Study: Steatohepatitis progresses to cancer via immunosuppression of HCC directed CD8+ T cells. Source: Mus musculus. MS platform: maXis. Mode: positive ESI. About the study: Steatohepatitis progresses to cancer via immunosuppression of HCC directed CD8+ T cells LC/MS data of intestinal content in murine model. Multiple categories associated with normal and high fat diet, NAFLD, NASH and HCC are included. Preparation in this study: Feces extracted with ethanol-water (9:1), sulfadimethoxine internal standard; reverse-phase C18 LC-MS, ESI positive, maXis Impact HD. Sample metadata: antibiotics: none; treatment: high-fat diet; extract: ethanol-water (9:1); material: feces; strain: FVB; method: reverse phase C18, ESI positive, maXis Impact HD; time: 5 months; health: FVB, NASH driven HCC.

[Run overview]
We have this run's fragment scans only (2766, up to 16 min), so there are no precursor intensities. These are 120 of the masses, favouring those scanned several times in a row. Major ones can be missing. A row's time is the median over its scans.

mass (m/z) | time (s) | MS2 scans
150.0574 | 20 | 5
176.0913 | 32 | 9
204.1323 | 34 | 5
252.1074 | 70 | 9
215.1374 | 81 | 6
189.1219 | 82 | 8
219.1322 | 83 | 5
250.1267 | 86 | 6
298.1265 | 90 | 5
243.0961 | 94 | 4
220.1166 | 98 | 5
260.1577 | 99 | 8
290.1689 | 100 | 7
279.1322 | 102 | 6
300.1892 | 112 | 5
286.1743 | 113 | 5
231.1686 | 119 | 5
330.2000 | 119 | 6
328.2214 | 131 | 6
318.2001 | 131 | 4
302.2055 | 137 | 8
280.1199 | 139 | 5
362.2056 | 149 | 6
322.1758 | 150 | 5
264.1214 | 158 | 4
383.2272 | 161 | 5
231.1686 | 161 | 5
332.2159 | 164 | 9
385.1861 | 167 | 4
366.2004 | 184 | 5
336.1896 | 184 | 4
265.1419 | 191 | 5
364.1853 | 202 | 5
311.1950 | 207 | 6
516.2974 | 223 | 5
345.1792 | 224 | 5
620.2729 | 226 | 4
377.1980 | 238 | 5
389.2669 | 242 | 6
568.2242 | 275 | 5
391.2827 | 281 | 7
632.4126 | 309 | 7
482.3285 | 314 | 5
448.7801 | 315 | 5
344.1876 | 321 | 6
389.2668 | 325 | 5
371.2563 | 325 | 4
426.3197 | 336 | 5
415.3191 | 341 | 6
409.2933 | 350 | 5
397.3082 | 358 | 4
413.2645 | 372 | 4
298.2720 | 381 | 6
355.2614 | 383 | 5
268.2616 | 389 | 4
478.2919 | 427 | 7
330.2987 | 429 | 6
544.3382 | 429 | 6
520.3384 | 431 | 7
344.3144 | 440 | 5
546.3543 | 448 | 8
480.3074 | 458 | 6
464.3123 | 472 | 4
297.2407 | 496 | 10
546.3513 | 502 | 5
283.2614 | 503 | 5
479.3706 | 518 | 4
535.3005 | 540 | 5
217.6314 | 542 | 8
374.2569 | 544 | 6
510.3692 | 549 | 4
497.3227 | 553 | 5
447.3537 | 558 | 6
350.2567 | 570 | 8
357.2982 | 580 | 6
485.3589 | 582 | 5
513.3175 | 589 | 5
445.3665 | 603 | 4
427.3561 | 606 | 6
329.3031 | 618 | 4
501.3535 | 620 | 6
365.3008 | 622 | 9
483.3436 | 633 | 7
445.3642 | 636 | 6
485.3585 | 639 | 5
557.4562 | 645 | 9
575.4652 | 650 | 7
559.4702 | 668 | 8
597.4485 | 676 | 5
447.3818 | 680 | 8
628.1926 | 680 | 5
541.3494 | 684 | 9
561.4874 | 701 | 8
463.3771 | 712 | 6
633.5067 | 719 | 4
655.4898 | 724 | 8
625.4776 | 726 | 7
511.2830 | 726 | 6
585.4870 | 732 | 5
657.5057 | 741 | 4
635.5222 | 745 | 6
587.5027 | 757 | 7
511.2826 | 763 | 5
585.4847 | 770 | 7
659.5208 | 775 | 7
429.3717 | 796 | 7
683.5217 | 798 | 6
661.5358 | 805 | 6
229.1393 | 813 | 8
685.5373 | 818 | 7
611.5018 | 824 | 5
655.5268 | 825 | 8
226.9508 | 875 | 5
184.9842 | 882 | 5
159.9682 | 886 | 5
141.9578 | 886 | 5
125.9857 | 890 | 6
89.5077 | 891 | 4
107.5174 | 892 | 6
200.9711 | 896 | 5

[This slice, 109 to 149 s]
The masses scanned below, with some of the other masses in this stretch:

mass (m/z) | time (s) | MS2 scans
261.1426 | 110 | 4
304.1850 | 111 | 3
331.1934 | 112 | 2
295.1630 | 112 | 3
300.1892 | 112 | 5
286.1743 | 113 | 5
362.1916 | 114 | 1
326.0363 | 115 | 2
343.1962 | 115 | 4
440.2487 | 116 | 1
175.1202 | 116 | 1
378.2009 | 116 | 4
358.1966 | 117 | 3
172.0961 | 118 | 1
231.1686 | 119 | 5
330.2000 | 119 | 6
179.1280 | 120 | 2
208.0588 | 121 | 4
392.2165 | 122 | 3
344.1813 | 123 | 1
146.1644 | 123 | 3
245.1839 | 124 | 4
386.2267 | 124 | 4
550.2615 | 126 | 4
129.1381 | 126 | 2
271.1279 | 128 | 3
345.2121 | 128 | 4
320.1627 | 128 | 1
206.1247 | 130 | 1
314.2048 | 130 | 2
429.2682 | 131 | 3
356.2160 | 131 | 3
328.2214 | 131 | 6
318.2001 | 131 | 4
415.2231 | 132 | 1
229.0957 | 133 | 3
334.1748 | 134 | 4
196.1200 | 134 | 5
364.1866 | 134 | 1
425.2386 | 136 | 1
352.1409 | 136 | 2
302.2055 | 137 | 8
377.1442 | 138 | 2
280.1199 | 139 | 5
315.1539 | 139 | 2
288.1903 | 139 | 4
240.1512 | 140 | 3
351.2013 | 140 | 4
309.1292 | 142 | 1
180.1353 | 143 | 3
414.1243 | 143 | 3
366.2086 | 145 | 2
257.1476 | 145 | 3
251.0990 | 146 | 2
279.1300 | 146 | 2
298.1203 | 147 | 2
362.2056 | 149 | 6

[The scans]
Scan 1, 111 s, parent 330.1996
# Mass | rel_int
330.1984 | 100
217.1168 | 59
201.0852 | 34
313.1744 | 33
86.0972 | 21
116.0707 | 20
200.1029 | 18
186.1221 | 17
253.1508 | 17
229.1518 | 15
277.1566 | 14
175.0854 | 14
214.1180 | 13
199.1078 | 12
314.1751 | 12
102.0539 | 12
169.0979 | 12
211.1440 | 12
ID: Best ion formula, uncertain: C15H28N3O5+. Estimated probability 0.56.
Assigned peaks:
m/z 86.0972 C5H12N+
m/z 102.0539 C4H8NO2+
m/z 116.0707 C5H10NO2+
m/z 169.0979 C8H13N2O2+
m/z 175.0854 C10H11N2O+
m/z 186.1221 C8H16N3O2+
m/z 199.1078 C9H15N2O3+
m/z 200.1029 C8H14N3O3+
m/z 201.0852 C8H13N2O4+
m/z 211.1440 C11H19N2O2+
m/z 214.1180 C9H16N3O3+
m/z 217.1168 C9H17N2O4+
m/z 229.1518 C11H21N2O3+
m/z 313.1744 C15H25N2O5+
m/z 330.1984 C15H28N3O5+ (precursor)
Possible structures for C15H27N3O5 [M+H]+ (probability):
Leu-Pro-Thr, CC(C)CC(N)C(=O)N1CCCC1C(=O)NC(C(=O)O)C(C)O: 0.07
Ile-Pro-Thr, CCC(C)C(N)C(=O)N1CCCC1C(=O)NC(C(=O)O)C(C)O: 0.05
other: 0.88

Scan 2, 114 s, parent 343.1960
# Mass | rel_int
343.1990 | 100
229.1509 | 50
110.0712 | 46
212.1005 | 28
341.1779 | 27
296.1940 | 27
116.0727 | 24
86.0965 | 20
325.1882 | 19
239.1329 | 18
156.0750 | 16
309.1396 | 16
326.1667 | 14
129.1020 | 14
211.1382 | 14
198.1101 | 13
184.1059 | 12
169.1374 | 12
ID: Best ion formula, uncertain: C15H27N4O5+. This scan alone may not settle the call. Estimated probability 0.76.
Assigned peaks:
m/z 86.0965 C5H12N+
m/z 110.0712 C5H8N3+
m/z 129.1020 C6H13N2O+
m/z 156.0750 C6H10N3O2+
m/z 184.1059 C8H14N3O2+
m/z 211.1382 C6H19N4O4+
m/z 212.1005 C9H14N3O3+
m/z 239.1329 C7H19N4O5+
m/z 325.1882 C15H25N4O4+
m/z 326.1667 C15H24N3O5+
m/z 343.1990 C15H27N4O5+ (precursor)
Possible structures for C15H26N4O5 [M+H]+ (probability):
Asn-Pro-Ile, CCC(C)C(NC(=O)C1CCCN1C(=O)C(N)CC(N)=O)C(=O)O: 0.14
Asn-Pro-Leu, CC(C)CC(NC(=O)C1CCCN1C(=O)C(N)CC(N)=O)C(=O)O: 0.04
other: 0.82

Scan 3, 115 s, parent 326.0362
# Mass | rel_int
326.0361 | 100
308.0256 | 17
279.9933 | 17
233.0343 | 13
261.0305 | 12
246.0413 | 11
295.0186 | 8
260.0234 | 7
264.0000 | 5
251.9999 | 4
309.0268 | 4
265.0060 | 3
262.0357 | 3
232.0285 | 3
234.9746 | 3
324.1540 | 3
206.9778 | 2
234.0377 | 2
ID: Likely Urothion, CSc1c(C(O)CO)sc2nc3nc(N)[nH]c(=O)c3nc12 (C11H11N5O3S2, [M+H]+). Estimated probability 0.77.
Assigned peaks:
m/z 232.0285 C9H6N5OS+
m/z 246.0413 C10H8N5OS+
m/z 251.9999 C8H6N5OS2+
m/z 264.0000 C9H6N5OS2+
m/z 279.9933 C9H6N5O2S2+
m/z 308.0256 C11H10N5O2S2+
m/z 326.0361 C11H12N5O3S2+ (precursor)
Possible structures for C11H11N5O3S2 [M+H]+ (probability):
Urothion, CSc1c(C(O)CO)sc2nc3nc(N)[nH]c(=O)c3nc12: 0.77
other: 0.23

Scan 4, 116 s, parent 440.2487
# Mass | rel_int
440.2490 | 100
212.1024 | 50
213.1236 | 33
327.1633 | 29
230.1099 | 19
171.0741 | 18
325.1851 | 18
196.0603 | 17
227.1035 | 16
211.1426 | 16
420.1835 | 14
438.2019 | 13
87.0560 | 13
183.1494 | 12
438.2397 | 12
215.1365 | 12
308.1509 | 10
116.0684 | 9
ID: C20H34N5O6+; most likely C20H33N5O6 as [M+H]+. No structure assigned. This scan alone may not settle the call. Estimated probability 0.73.
Assigned peaks:
m/z 87.0560 C3H7N2O+
m/z 183.1494 C10H19N2O+
m/z 211.1426 C11H19N2O2+
m/z 212.1024 C9H14N3O3+
m/z 213.1236 C10H17N2O3+
m/z 308.1509 C17H18N5O+
m/z 325.1851 C15H25N4O4+
m/z 327.1633 C14H23N4O5+
m/z 440.2490 C20H34N5O6+ (precursor)

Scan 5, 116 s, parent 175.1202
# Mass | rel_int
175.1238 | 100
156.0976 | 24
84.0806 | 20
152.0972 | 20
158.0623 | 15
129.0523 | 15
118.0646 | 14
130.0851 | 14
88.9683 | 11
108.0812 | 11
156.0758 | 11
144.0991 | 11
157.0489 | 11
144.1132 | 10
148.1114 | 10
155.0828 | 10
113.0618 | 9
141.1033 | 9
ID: By mass alone: 108.0812 C7H10N+, 84.0806 C5H10N+. Often a marker: 84.0806 (lysine or pipecolate immonium); isomers are possible. No confident formula. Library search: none.

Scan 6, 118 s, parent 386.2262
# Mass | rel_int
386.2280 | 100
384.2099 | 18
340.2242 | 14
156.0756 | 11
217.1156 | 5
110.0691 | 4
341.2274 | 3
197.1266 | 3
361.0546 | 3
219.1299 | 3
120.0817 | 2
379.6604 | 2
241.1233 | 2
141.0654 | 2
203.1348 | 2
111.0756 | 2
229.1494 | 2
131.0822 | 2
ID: Best ion formula, uncertain: C18H32N3O6+. This scan alone may not settle the call. Estimated probability 0.76.
Assigned peaks:
m/z 120.0817 C8H10N+
m/z 131.0822 C5H11N2O2+
m/z 141.0654 C6H9N2O2+
m/z 156.0756 C6H10N3O2+
m/z 197.1266 C10H17N2O2+
m/z 217.1156 C9H17N2O4+
m/z 241.1233 C16H17O2+
m/z 340.2242 C17H30N3O4+
m/z 386.2280 C18H32N3O6+ (precursor)

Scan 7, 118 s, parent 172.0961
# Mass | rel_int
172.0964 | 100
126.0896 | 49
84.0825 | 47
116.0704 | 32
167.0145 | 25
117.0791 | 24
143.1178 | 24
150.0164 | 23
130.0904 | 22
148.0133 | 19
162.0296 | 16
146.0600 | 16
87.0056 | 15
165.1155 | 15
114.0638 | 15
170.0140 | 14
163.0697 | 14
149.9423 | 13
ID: C8H14NO3+; most likely C8H13NO3 as [M+H]+. No structure assigned. Some main peaks are unassigned, so the spectrum may be mixed.

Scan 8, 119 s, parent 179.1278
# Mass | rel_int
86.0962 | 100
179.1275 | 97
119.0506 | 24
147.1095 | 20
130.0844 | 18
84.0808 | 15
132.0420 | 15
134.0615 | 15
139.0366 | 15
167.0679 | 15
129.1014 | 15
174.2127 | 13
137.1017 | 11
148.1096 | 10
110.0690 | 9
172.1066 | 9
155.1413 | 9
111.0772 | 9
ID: By mass alone: 86.0962 C5H12N+, 84.0808 C5H10N+. Often a marker: 86.0962 (leucine or isoleucine immonium), 84.0808 (lysine or pipecolate immonium); isomers are possible. No confident formula. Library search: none.

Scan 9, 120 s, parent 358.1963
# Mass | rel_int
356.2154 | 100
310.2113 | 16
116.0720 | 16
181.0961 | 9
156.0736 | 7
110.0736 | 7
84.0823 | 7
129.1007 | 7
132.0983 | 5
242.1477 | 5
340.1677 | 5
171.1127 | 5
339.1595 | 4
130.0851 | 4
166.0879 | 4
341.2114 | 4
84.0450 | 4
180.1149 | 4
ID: Best ion formula, uncertain: C16H28N3O6+. This scan alone may not settle the call. Some main peaks are unassigned, so the spectrum may be mixed.

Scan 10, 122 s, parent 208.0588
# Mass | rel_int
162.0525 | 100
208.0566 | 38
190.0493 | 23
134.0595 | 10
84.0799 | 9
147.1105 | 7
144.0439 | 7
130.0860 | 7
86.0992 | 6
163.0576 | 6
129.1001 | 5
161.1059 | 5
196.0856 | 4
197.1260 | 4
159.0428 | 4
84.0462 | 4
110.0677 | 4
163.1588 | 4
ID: C10H10NO4+; most likely C10H9NO4 as [M+H]+. No structure assigned. This scan alone may not settle the call. Estimated probability 0.73.
Assigned peaks:
m/z 134.0595 C8H8NO+
m/z 144.0439 C9H6NO+
m/z 162.0525 C9H8NO2+
m/z 190.0493 C10H8NO3+

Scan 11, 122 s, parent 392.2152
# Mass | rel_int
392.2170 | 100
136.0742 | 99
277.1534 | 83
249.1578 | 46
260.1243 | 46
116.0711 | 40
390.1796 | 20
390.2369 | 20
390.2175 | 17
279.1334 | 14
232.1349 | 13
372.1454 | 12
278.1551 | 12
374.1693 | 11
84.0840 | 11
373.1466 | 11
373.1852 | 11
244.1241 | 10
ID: C20H30N3O5+; most likely C20H29N3O5 as [M+H]+. No structure assigned. Estimated probability 0.80. Class: Carboxylic acids and derivatives. This scan alone may not settle the call.
Assigned peaks:
m/z 116.0711 C5H10NO2+
m/z 136.0742 C8H10NO+
m/z 249.1578 C14H21N2O2+
m/z 277.1534 C15H21N2O3+
m/z 279.1334 C14H19N2O4+
m/z 392.2170 C20H30N3O5+ (precursor)
Possible structures for C20H29N3O5 [M+H]+ (probability):
Leu-Tyr-Pro, CC(C)CC(N)C(=O)NC(Cc1ccc(O)cc1)C(=O)N1CCCC1C(=O)O: 0.06
Ile-Tyr-Pro, CCC(C)C(N)C(=O)NC(Cc1ccc(O)cc1)C(=O)N1CCCC1C(=O)O: 0.04
Tyr-Ile-Pro, CCC(C)C(NC(=O)C(N)Cc1ccc(O)cc1)C(=O)N1CCCC1C(=O)O: 0.03
Tyr-Leu-Pro, CC(C)CC(NC(=O)C(N)Cc1ccc(O)cc1)C(=O)N1CCCC1C(=O)O: 0.03
NCCCCCC(=O)NC(Cc1ccc(O)cc1)C(=O)N1CCCC1C(=O)O (in silico): 0.03
other: 0.81

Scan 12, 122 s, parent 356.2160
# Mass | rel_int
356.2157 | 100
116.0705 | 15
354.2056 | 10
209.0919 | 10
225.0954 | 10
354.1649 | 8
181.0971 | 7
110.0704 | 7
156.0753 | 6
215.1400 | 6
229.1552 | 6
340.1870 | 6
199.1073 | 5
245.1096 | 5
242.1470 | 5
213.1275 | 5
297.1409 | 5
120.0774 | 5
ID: Best ion formula, uncertain: C17H30N3O5+. This scan alone may not settle the call. Estimated probability 0.76.
Assigned peaks:
m/z 110.0704 C5H8N3+
m/z 116.0705 C5H10NO2+
m/z 156.0753 C6H10N3O2+
m/z 181.0971 C9H13N2O2+
m/z 199.1073 C9H15N2O3+
m/z 209.0919 C10H13N2O3+
m/z 213.1275 C15H17O+
m/z 229.1552 C11H21N2O3+
m/z 242.1470 C11H20N3O3+
m/z 245.1096 C10H17N2O5+
m/z 297.1409 C14H21N2O5+
m/z 340.1870 C16H26N3O5+
m/z 356.2157 C17H30N3O5+ (precursor)

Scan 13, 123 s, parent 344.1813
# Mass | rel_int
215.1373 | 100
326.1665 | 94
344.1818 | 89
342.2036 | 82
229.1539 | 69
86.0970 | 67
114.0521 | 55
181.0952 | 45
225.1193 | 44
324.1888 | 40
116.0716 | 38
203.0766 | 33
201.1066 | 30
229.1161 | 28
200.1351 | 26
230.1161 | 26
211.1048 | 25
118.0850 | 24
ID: Best ion formula, uncertain: C15H26N3O6+. This scan alone may not settle the call. Estimated probability 0.76.
Assigned peaks:
m/z 86.0970 C5H12N+
m/z 116.0716 C5H10NO2+
m/z 118.0850 C5H12NO2+
m/z 181.0952 C9H13N2O2+
m/z 215.1373 C10H19N2O3+
m/z 229.1161 C10H17N2O4+
m/z 229.1539 C11H21N2O3+
m/z 230.1161 C14H16NO2+
m/z 326.1665 C15H24N3O5+
m/z 344.1818 C15H26N3O6+ (precursor)

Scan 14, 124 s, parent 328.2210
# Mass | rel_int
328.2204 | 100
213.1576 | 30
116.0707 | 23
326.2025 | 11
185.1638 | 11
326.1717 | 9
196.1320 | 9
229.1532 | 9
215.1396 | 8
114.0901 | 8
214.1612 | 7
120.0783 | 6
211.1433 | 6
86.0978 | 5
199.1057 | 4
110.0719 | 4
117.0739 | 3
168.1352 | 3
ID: [M+H]+ of C16H29N3O4; a weak lead is Ile-Val-Pro, CCC(C)C(N)C(=O)NC(C(=O)N1CCCC1C(=O)O)C(C)C or something close to it. Estimated probability 0.50.
Assigned peaks:
m/z 114.0901 C6H12NO+
m/z 116.0707 C5H10NO2+
m/z 185.1638 C10H21N2O+
m/z 196.1320 C11H18NO2+
m/z 199.1057 C9H15N2O3+
m/z 211.1433 C11H19N2O2+
m/z 213.1576 C11H21N2O2+
m/z 215.1396 C10H19N2O3+
m/z 229.1532 C11H21N2O3+
m/z 328.2204 C16H30N3O4+ (precursor)
Possible structures for C16H29N3O4 [M+H]+ (probability):
Leu-Val-Pro, CC(C)CC(N)C(=O)NC(C(=O)N1CCCC1C(=O)O)C(C)C: 0.06
Ile-Val-Pro, CCC(C)C(N)C(=O)NC(C(=O)N1CCCC1C(=O)O)C(C)C: 0.06
other: 0.88

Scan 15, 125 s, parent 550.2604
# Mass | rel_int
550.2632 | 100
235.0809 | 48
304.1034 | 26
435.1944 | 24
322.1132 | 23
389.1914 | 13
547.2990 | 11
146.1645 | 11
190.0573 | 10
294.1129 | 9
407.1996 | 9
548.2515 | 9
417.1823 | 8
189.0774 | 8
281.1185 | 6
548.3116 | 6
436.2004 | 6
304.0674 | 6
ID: C24H36N7O8+; most likely C24H35N7O8 as [M+H]+. No structure assigned. This scan alone may not settle the call. Estimated probability 0.74.
Assigned peaks:
m/z 146.1645 C7H20N3+
m/z 304.0674 C12H10N5O5+
m/z 322.1132 C13H16N5O5+
m/z 407.1996 C18H27N6O5+
m/z 435.1944 C19H27N6O6+
m/z 550.2632 C24H36N7O8+ (precursor)

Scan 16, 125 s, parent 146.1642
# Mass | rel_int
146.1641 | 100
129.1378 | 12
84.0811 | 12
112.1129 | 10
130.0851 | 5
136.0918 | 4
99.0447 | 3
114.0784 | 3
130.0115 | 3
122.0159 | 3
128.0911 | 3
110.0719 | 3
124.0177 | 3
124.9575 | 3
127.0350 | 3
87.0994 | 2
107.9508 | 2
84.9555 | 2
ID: C7H20N3+; most likely C7H19N3 as [M+H]+. No structure assigned.

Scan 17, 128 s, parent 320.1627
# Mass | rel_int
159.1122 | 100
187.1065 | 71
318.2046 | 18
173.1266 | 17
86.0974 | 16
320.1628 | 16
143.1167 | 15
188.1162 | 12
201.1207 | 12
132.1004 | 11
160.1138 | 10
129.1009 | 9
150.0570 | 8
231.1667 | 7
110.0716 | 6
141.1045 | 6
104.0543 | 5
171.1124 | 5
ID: By mass alone: 86.0974 C5H12N+. Often a marker: 86.0974 (leucine or isoleucine immonium); isomers are possible. Ranked ion formulas (unconfirmed): C13H26N3O4S+ 0.15. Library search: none.

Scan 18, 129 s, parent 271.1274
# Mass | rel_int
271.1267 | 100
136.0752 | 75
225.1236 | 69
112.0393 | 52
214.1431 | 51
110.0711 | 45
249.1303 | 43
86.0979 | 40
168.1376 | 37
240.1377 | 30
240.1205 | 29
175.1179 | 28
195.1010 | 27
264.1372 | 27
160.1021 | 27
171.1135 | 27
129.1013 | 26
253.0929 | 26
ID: Ranked ion formulas (unconfirmed): C12H19N2O5+ 0.64. The first would be C12H18N2O5 as [M+H]+. Under C12H19N2O5+: assigned product ions: 225.1236 C11H17N2O3+, 195.1010 C11H15O3+, 171.1135 C8H15N2O2+, 168.1376 C10H18NO+, 136.0752 C8H10NO+, 129.1013 C6H13N2O+, 112.0393 C5H6NO2+. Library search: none.

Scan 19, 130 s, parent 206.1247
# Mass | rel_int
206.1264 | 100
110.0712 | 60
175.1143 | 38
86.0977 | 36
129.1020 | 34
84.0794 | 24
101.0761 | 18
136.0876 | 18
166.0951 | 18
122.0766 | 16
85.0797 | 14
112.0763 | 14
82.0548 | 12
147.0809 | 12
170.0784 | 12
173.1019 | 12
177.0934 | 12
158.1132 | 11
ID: By mass alone: 84.0794 C5H10N+. Often a marker: 84.0794 (lysine or pipecolate immonium); isomers are possible. No confident formula. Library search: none.

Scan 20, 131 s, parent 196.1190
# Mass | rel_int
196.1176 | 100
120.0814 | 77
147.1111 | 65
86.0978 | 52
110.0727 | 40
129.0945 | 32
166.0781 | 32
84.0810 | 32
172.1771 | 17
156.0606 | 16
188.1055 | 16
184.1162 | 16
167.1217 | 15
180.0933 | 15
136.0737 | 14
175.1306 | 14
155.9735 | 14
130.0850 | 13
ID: No confident formula. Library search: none.

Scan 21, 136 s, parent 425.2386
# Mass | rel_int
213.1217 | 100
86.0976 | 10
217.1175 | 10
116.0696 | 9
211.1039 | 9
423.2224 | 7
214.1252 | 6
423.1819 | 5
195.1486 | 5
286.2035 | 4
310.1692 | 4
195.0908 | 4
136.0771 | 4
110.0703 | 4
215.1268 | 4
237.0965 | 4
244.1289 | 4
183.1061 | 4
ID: Best ion formula, uncertain: C20H33N4O6+. Estimated probability 0.72.
Assigned peaks:
m/z 116.0696 C5H10NO2+
m/z 195.1486 C11H19N2O+
m/z 213.1217 C10H17N2O3+
m/z 217.1175 C9H17N2O4+

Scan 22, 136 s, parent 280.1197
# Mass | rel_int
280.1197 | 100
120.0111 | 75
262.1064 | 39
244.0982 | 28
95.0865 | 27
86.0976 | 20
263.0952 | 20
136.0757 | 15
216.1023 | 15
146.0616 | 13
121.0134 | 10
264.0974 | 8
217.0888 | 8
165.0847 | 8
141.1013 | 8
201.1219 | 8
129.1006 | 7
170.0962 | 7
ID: C11H22NO5S+; most likely C11H21NO5S as [M+H]+. No structure assigned. Estimated probability 0.84. Class: Carboxylic acids and derivatives. This scan alone may not settle the call.
Assigned peaks:
m/z 95.0865 C7H11+
m/z 120.0111 C3H6NO2S+
m/z 136.0757 C8H10NO+
m/z 146.0616 C6H12NOS+
m/z 216.1023 C10H18NO2S+
m/z 217.0888 C10H17O3S+
m/z 244.0982 C11H18NO3S+
m/z 263.0952 C11H19O5S+
m/z 280.1197 C11H22NO5S+ (precursor)
Possible structures for C11H21NO5S [M+H]+ (probability):
CCCCCC(O)C(SCC(N)C(=O)O)C(=O)O (in silico): 0.10
other: 0.90

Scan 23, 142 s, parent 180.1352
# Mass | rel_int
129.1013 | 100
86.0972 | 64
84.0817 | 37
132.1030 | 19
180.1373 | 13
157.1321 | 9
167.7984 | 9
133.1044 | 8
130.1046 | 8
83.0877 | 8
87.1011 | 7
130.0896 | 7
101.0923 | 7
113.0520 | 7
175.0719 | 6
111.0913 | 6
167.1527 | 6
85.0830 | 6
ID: By mass alone: 111.0913 C6H11N2+, 86.0972 C5H12N+, 84.0817 C5H10N+. Often a marker: 86.0972 (leucine or isoleucine immonium), 84.0817 (lysine or pipecolate immonium); isomers are possible. No confident formula. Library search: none.

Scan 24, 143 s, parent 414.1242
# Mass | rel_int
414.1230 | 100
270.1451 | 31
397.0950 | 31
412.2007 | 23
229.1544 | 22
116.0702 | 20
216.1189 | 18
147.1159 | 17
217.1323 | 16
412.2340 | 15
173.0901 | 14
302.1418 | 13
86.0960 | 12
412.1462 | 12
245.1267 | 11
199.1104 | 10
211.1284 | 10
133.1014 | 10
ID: Losses from the precursor: NH3 to 397.0950. By mass alone: 133.1014 C10H13+, 116.0702 C5H10NO2+, 86.0960 C5H12N+. Often a marker: 86.0960 (leucine or isoleucine immonium); isomers are possible. No confident formula. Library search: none.

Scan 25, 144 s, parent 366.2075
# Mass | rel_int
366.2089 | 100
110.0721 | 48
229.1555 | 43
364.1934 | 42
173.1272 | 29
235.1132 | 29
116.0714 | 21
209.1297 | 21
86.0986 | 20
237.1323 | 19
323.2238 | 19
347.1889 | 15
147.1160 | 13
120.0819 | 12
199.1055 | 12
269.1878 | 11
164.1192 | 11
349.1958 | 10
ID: By mass alone: 116.0714 C5H10NO2+. No confident formula. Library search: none.

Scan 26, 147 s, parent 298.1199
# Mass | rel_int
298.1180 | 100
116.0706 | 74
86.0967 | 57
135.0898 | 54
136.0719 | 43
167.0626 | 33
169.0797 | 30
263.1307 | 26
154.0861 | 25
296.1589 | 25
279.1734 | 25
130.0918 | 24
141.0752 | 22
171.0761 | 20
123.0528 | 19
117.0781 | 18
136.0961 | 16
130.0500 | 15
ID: By mass alone: 141.0752 C5H9N4O+, 116.0706 C5H10NO2+, 86.0967 C5H12N+. Often a marker: 86.0967 (leucine or isoleucine immonium); isomers are possible. Ranked ion formulas (unconfirmed): C14H21NO4P+ 0.38. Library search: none.

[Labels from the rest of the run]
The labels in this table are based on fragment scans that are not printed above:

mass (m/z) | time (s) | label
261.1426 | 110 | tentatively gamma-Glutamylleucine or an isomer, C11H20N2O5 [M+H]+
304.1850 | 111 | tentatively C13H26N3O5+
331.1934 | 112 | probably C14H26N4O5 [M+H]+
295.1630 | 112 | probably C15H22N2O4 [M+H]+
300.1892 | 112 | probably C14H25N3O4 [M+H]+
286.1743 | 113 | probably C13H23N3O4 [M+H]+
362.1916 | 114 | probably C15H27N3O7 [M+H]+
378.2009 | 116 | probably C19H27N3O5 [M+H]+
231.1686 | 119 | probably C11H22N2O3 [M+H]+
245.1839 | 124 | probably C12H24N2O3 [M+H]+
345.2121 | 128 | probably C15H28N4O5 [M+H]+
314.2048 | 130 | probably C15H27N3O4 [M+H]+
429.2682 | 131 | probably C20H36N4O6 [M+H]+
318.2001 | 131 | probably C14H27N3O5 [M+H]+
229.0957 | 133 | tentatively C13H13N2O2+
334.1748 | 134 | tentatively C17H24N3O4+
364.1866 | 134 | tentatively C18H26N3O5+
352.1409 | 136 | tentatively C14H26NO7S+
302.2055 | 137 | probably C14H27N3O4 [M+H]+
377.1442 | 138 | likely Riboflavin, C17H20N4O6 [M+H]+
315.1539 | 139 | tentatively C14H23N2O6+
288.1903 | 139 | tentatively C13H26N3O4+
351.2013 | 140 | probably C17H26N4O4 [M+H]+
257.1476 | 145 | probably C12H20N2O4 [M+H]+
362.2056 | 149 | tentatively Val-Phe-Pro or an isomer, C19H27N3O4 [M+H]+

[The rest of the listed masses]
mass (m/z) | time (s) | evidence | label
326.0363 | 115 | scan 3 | likely Urothion, C11H11N5O3S2 [M+H]+
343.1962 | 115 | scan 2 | tentatively C15H27N4O5+
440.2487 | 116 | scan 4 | probably C20H33N5O6 [M+H]+
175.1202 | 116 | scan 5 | unassigned
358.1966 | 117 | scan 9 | tentatively C16H28N3O6+ (the spectrum may be mixed)
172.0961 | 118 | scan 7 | probably C8H13NO3 [M+H]+ (the spectrum may be mixed)
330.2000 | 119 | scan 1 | tentatively C15H28N3O5+
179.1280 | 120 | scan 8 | unassigned
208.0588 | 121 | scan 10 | probably C10H9NO4 [M+H]+
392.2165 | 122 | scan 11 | probably C20H29N3O5 [M+H]+
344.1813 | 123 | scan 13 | tentatively C15H26N3O6+
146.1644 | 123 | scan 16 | probably C7H19N3 [M+H]+
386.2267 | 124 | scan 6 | tentatively C18H32N3O6+
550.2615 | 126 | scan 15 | probably C24H35N7O8 [M+H]+
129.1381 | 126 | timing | probably [M+H-NH3]+ of the molecule that gives 146.1644 (C7H19N3)
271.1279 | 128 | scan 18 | unassigned
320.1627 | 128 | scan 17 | unassigned
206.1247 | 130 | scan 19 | unassigned
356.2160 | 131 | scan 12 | tentatively C17H30N3O5+
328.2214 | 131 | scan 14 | tentatively Ile-Val-Pro or an isomer, C16H29N3O4 [M+H]+
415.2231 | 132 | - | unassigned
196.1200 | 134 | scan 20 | unassigned
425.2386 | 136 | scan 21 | tentatively C20H33N4O6+
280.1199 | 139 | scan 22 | probably C11H21NO5S [M+H]+
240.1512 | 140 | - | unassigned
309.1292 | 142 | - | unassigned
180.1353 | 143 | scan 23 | unassigned
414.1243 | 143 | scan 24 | unassigned
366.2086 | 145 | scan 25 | unassigned
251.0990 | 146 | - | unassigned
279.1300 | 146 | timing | probably [M+Na]+ of the molecule that gives 257.1476 (C12H20N2O4)
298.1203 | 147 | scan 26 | unassigned

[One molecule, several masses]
- At 123 s, 2 masses probably come from one molecule, C7H19N3: 146.1644 [M+H]+ and 129.1381 [M+H-NH3]+.
- At 145 s, 2 masses probably come from one molecule, C12H20N2O4: 257.1476 [M+H]+ and 279.1300 [M+Na]+.